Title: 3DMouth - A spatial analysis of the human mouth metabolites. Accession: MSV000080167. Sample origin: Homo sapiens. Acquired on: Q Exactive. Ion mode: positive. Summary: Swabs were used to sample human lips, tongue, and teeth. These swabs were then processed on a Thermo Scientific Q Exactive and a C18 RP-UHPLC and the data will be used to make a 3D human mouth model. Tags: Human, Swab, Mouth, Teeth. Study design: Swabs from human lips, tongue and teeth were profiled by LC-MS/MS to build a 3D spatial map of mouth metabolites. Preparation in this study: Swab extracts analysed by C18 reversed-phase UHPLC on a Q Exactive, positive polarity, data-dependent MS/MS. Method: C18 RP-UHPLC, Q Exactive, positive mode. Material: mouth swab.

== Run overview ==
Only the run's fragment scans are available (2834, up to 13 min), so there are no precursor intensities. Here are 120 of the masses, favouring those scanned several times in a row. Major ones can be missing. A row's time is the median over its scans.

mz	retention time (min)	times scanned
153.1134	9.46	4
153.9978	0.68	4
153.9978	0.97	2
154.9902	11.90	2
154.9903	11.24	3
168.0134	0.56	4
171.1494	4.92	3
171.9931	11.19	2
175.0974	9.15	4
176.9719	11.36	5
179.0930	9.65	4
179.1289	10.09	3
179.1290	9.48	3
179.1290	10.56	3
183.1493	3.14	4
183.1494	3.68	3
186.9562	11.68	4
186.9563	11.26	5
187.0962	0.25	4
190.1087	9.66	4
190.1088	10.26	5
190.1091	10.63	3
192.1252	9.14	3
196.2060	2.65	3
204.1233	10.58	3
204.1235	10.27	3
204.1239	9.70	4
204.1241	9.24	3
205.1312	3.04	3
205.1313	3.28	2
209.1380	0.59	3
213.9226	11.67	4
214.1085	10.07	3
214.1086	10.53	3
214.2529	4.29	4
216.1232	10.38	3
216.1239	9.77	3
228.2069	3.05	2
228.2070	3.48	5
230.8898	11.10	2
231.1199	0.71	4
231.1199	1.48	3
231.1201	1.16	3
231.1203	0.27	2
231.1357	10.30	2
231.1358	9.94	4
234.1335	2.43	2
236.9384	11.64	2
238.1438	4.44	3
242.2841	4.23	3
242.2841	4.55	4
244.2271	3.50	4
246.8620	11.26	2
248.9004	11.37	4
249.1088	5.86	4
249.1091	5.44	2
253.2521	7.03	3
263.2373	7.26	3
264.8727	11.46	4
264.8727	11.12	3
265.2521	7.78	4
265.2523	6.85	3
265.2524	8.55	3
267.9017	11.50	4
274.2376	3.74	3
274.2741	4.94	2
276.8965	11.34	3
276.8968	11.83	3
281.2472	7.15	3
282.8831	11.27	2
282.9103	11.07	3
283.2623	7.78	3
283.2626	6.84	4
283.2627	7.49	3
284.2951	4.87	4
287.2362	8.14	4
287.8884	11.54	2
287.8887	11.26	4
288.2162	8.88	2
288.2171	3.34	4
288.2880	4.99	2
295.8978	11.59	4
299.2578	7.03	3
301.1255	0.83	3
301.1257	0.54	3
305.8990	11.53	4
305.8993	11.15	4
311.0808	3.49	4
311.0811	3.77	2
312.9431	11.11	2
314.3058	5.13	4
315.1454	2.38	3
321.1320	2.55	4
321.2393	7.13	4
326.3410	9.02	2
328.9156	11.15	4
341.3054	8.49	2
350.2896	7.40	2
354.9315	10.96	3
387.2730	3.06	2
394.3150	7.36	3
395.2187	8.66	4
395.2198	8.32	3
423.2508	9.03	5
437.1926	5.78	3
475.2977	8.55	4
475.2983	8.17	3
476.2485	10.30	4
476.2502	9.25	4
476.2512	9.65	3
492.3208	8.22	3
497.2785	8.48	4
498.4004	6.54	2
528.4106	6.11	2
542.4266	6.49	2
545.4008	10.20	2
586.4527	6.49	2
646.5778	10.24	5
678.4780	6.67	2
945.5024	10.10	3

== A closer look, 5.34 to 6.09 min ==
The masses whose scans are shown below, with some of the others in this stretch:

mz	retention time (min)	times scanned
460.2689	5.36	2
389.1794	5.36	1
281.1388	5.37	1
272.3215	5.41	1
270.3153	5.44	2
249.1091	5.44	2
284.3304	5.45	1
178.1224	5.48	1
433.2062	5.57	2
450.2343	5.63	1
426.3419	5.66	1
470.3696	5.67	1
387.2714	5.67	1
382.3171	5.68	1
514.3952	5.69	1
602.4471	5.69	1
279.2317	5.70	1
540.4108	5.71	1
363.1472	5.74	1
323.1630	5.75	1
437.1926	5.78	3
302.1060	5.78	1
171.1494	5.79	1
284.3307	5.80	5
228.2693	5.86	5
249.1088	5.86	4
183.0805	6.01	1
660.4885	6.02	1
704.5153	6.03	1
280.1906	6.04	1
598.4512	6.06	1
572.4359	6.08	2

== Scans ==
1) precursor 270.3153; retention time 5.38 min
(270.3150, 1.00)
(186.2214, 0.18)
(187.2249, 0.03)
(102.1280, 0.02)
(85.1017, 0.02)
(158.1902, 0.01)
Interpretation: Composition C18H40N+; not identified further. (p = 1.00) Likely class: Organonitrogen compounds.

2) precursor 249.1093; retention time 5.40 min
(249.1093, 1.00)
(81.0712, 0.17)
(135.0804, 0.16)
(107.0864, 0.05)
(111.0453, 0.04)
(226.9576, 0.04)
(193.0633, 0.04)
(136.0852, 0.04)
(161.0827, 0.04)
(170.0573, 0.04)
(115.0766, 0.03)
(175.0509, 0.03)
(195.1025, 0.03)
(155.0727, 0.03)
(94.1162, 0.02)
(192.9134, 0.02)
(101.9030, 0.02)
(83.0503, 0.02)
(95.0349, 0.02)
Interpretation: Ion formula probably C12H18NaO4+. This scan alone may not settle the call. (p = 0.71).
Candidates for C12H18O4 [M+Na]+, with the chance of each:
CCCCOC(=O)C1=CC(=O)CC(C)(C)O1: 18%
none of these: 82%

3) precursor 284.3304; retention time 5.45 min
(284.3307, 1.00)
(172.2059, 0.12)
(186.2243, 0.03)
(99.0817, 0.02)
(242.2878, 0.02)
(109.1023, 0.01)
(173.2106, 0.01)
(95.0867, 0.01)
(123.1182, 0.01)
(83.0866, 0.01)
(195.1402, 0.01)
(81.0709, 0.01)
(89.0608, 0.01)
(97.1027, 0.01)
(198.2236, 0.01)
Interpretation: Ion formula probably C19H42N+. This scan alone may not settle the call. (p = 0.88)

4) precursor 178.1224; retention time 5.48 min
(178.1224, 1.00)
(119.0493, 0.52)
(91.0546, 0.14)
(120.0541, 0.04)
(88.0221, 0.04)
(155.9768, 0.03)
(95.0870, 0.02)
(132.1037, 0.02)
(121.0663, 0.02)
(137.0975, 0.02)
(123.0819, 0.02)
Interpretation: Composition C11H16NO+; not identified further. This scan alone may not settle the call. (p = 0.92)

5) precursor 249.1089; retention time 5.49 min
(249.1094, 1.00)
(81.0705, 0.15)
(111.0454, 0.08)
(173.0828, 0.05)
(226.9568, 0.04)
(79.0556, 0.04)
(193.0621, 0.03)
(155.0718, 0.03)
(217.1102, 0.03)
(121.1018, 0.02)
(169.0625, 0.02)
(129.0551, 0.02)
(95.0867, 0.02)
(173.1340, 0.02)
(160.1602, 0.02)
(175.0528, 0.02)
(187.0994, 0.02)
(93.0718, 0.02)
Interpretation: Ion formula probably C12H18NaO4+. This scan alone may not settle the call. (p = 0.73).
Candidates for C12H18O4 [M+Na]+, with the chance of each:
CCCCOC(=O)C1=CC(=O)CC(C)(C)O1: 18%
none of these: 82%

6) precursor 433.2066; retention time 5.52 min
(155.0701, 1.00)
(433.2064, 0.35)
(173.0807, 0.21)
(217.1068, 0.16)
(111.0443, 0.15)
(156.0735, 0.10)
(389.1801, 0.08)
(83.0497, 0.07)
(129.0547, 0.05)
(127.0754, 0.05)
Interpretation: [M+H]+ of C20H32O10; best candidate, uncertain: 1,4,7,14,17,20-hexaoxacyclohexacosane-8,13,21,26-tetrone, O=C1CCCCC(=O)OCCOCCOC(=O)CCCCC(=O)OCCOCCO1. (p = 0.67).
Candidates for C20H32O10 [M+H]+, with the chance of each:
1,4,7,14,17,20-hexaoxacyclohexacosane-8,13,21,26-tetrone, O=C1CCCCC(=O)OCCOCCOC(=O)CCCCC(=O)OCCOCCO1: 67%
none of these: 33%

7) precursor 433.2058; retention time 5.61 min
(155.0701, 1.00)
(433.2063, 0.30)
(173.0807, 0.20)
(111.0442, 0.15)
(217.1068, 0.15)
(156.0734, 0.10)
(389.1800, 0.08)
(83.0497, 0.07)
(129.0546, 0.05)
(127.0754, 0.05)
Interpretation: [M+H]+ of C20H32O10; best candidate, uncertain: 1,4,7,14,17,20-hexaoxacyclohexacosane-8,13,21,26-tetrone, O=C1CCCCC(=O)OCCOCCOC(=O)CCCCC(=O)OCCOCCO1. (p = 0.67). Likely class: Carboxylic acids and derivatives.
Candidates for C20H32O10 [M+H]+, with the chance of each:
1,4,7,14,17,20-hexaoxacyclohexacosane-8,13,21,26-tetrone, O=C1CCCCC(=O)OCCOCCOC(=O)CCCCC(=O)OCCOCCO1: 67%
none of these: 33%

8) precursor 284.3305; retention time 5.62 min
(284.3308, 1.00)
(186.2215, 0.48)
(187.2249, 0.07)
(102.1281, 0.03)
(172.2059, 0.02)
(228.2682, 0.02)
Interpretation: Ion formula probably C19H42N+. (p = 0.77)

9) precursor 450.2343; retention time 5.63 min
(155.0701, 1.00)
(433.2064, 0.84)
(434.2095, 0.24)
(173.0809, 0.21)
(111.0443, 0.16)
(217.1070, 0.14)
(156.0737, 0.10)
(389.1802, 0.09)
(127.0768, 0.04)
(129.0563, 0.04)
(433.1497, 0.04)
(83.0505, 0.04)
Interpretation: Likely 1,4,7,14,17,20-hexaoxacyclohexacosane-8,13,21,26-tetrone, O=C1CCCCC(=O)OCCOCCOC(=O)CCCCC(=O)OCCOCCO1 (C20H32O10, [M+NH4]+). (p = 0.74). Likely class: Carboxylic acids and derivatives.
Candidates for C20H32O10 [M+NH4]+, with the chance of each:
1,4,7,14,17,20-hexaoxacyclohexacosane-8,13,21,26-tetrone, O=C1CCCCC(=O)OCCOCCOC(=O)CCCCC(=O)OCCOCCO1: 74%
none of these: 26%

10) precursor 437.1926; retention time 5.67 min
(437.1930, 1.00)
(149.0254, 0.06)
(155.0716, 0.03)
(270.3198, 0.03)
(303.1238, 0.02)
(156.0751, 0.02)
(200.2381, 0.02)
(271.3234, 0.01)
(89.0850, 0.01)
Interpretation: Ion formula probably C24H30NaO6+. This scan alone may not settle the call. (p = 0.72).
Candidates for C24H30O6 [M+Na]+, with the chance of each:
CCc1ccc(C2OC3COC(c4ccc(CC)cc4)OC3C(C(O)CO)O2)cc1: 16%
Dimethyldibenzylidene sorbitol, Cc1ccc(C2OC3COC(c4ccc(C)c(C)c4)OC3C(C(O)CO)O2)cc1C: 3%
none of these: 81%

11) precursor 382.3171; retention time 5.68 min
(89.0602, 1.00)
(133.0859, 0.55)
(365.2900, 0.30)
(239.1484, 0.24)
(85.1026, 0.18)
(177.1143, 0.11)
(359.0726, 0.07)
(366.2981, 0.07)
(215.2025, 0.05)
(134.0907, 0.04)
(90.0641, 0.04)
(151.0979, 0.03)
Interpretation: Ion C19H44NO6+, likely [M+NH4]+ of C19H40O6; structure open. (p = 1.00)

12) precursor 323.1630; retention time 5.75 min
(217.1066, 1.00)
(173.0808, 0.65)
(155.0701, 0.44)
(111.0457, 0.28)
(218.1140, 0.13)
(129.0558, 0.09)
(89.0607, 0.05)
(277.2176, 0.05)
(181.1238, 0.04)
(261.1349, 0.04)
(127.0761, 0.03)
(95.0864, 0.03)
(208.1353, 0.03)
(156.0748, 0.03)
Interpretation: Candidate ion formulas, none certain: C14H28O6P+, score 0.35. Fragments with one fitting formula: 111.0457 C6H7O2+.

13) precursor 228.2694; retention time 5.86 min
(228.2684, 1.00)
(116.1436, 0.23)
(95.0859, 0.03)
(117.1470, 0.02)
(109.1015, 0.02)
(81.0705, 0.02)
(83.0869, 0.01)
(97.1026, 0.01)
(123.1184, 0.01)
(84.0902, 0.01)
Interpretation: Composition C15H34N+; not identified further. (p = 0.98) Likely class: Organonitrogen compounds.

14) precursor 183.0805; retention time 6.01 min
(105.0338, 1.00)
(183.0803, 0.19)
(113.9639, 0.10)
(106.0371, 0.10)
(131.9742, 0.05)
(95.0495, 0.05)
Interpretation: Best structure, with high confidence: Benzophenone, O=C(c1ccccc1)c1ccccc1 (C13H10O, [M+H]+). (p = 0.94).
Candidates for C13H10O [M+H]+, with the chance of each:
Benzophenone, O=C(c1ccccc1)c1ccccc1: 94%
none of these: 6%

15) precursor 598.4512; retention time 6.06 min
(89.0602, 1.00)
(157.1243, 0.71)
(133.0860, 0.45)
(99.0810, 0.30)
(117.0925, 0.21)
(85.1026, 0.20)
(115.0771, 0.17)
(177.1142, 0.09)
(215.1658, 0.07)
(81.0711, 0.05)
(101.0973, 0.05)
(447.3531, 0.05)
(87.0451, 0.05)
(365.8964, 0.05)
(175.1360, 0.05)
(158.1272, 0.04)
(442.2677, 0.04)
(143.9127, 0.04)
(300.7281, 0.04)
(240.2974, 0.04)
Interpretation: Ion formula probably C30H64NO10+. (p = 0.54).
Candidates for C30H60O10 [M+NH4]+, with the chance of each:
C=CCOCC(C)OCC(C)OCC(C)OCC(C)OCC(C)OCC(C)OCC(C)OCC(C)OCC(C)O (in silico): 12%
none of these: 88%

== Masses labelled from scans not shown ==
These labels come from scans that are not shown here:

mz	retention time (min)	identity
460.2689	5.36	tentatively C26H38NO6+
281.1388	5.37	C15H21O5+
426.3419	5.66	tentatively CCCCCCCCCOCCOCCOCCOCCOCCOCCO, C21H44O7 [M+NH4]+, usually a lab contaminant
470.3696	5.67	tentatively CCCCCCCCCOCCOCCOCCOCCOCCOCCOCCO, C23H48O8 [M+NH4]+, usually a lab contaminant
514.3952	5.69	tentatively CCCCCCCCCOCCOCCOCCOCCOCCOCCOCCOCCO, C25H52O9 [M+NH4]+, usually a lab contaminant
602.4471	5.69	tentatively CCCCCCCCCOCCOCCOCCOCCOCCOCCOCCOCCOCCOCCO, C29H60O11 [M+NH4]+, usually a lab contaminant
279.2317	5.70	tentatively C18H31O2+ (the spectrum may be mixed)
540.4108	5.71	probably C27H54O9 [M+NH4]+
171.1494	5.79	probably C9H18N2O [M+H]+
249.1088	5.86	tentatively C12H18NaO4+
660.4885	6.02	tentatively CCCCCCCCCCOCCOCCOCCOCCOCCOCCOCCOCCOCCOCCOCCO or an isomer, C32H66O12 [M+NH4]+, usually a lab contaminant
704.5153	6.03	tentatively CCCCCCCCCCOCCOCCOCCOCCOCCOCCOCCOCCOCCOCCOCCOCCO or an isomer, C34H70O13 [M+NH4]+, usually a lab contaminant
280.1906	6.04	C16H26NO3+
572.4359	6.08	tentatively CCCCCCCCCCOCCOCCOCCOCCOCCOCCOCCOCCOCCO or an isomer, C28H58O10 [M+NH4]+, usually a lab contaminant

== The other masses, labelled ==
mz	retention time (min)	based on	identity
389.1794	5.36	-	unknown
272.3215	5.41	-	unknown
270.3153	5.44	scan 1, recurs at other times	C18H40N+ (perhaps background, or a peak's tail)
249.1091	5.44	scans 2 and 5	tentatively C12H18NaO4+
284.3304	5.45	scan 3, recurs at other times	tentatively C19H42N+ (perhaps background, or a peak's tail)
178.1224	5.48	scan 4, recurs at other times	probably C11H16NO+ (perhaps background, or a peak's tail)
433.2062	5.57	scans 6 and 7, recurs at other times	tentatively 1,4,7,14,17,20-hexaoxacyclohexacosane-8,13,21,26-tetrone, C20H32O10 [M+H]+, usually a lab contaminant (perhaps background, or a peak's tail)
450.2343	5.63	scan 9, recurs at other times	likely 1,4,7,14,17,20-hexaoxacyclohexacosane-8,13,21,26-tetrone, C20H32O10 [M+NH4]+, usually a lab contaminant (perhaps background, or a peak's tail)
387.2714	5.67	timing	probably [M+Na]+ of the molecule that gives 382.3171 (C19H40O6)
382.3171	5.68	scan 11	probably C19H40O6 [M+NH4]+
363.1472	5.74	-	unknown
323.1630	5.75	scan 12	unknown
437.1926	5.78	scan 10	tentatively C24H30NaO6+
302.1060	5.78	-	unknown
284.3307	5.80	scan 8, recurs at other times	tentatively C19H42N+ (perhaps background, or a peak's tail)
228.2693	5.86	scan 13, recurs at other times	C15H34N+ (perhaps background, or a peak's tail)
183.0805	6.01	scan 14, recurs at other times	Benzophenone, C13H10O [M+H]+, usually a lab contaminant (perhaps background, or a peak's tail)
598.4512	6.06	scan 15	tentatively C30H64NO10+

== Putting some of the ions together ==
- At 5.68 min, 2 masses probably come from one molecule, C19H40O6: 382.3171 [M+NH4]+ and 387.2714 [M+Na]+.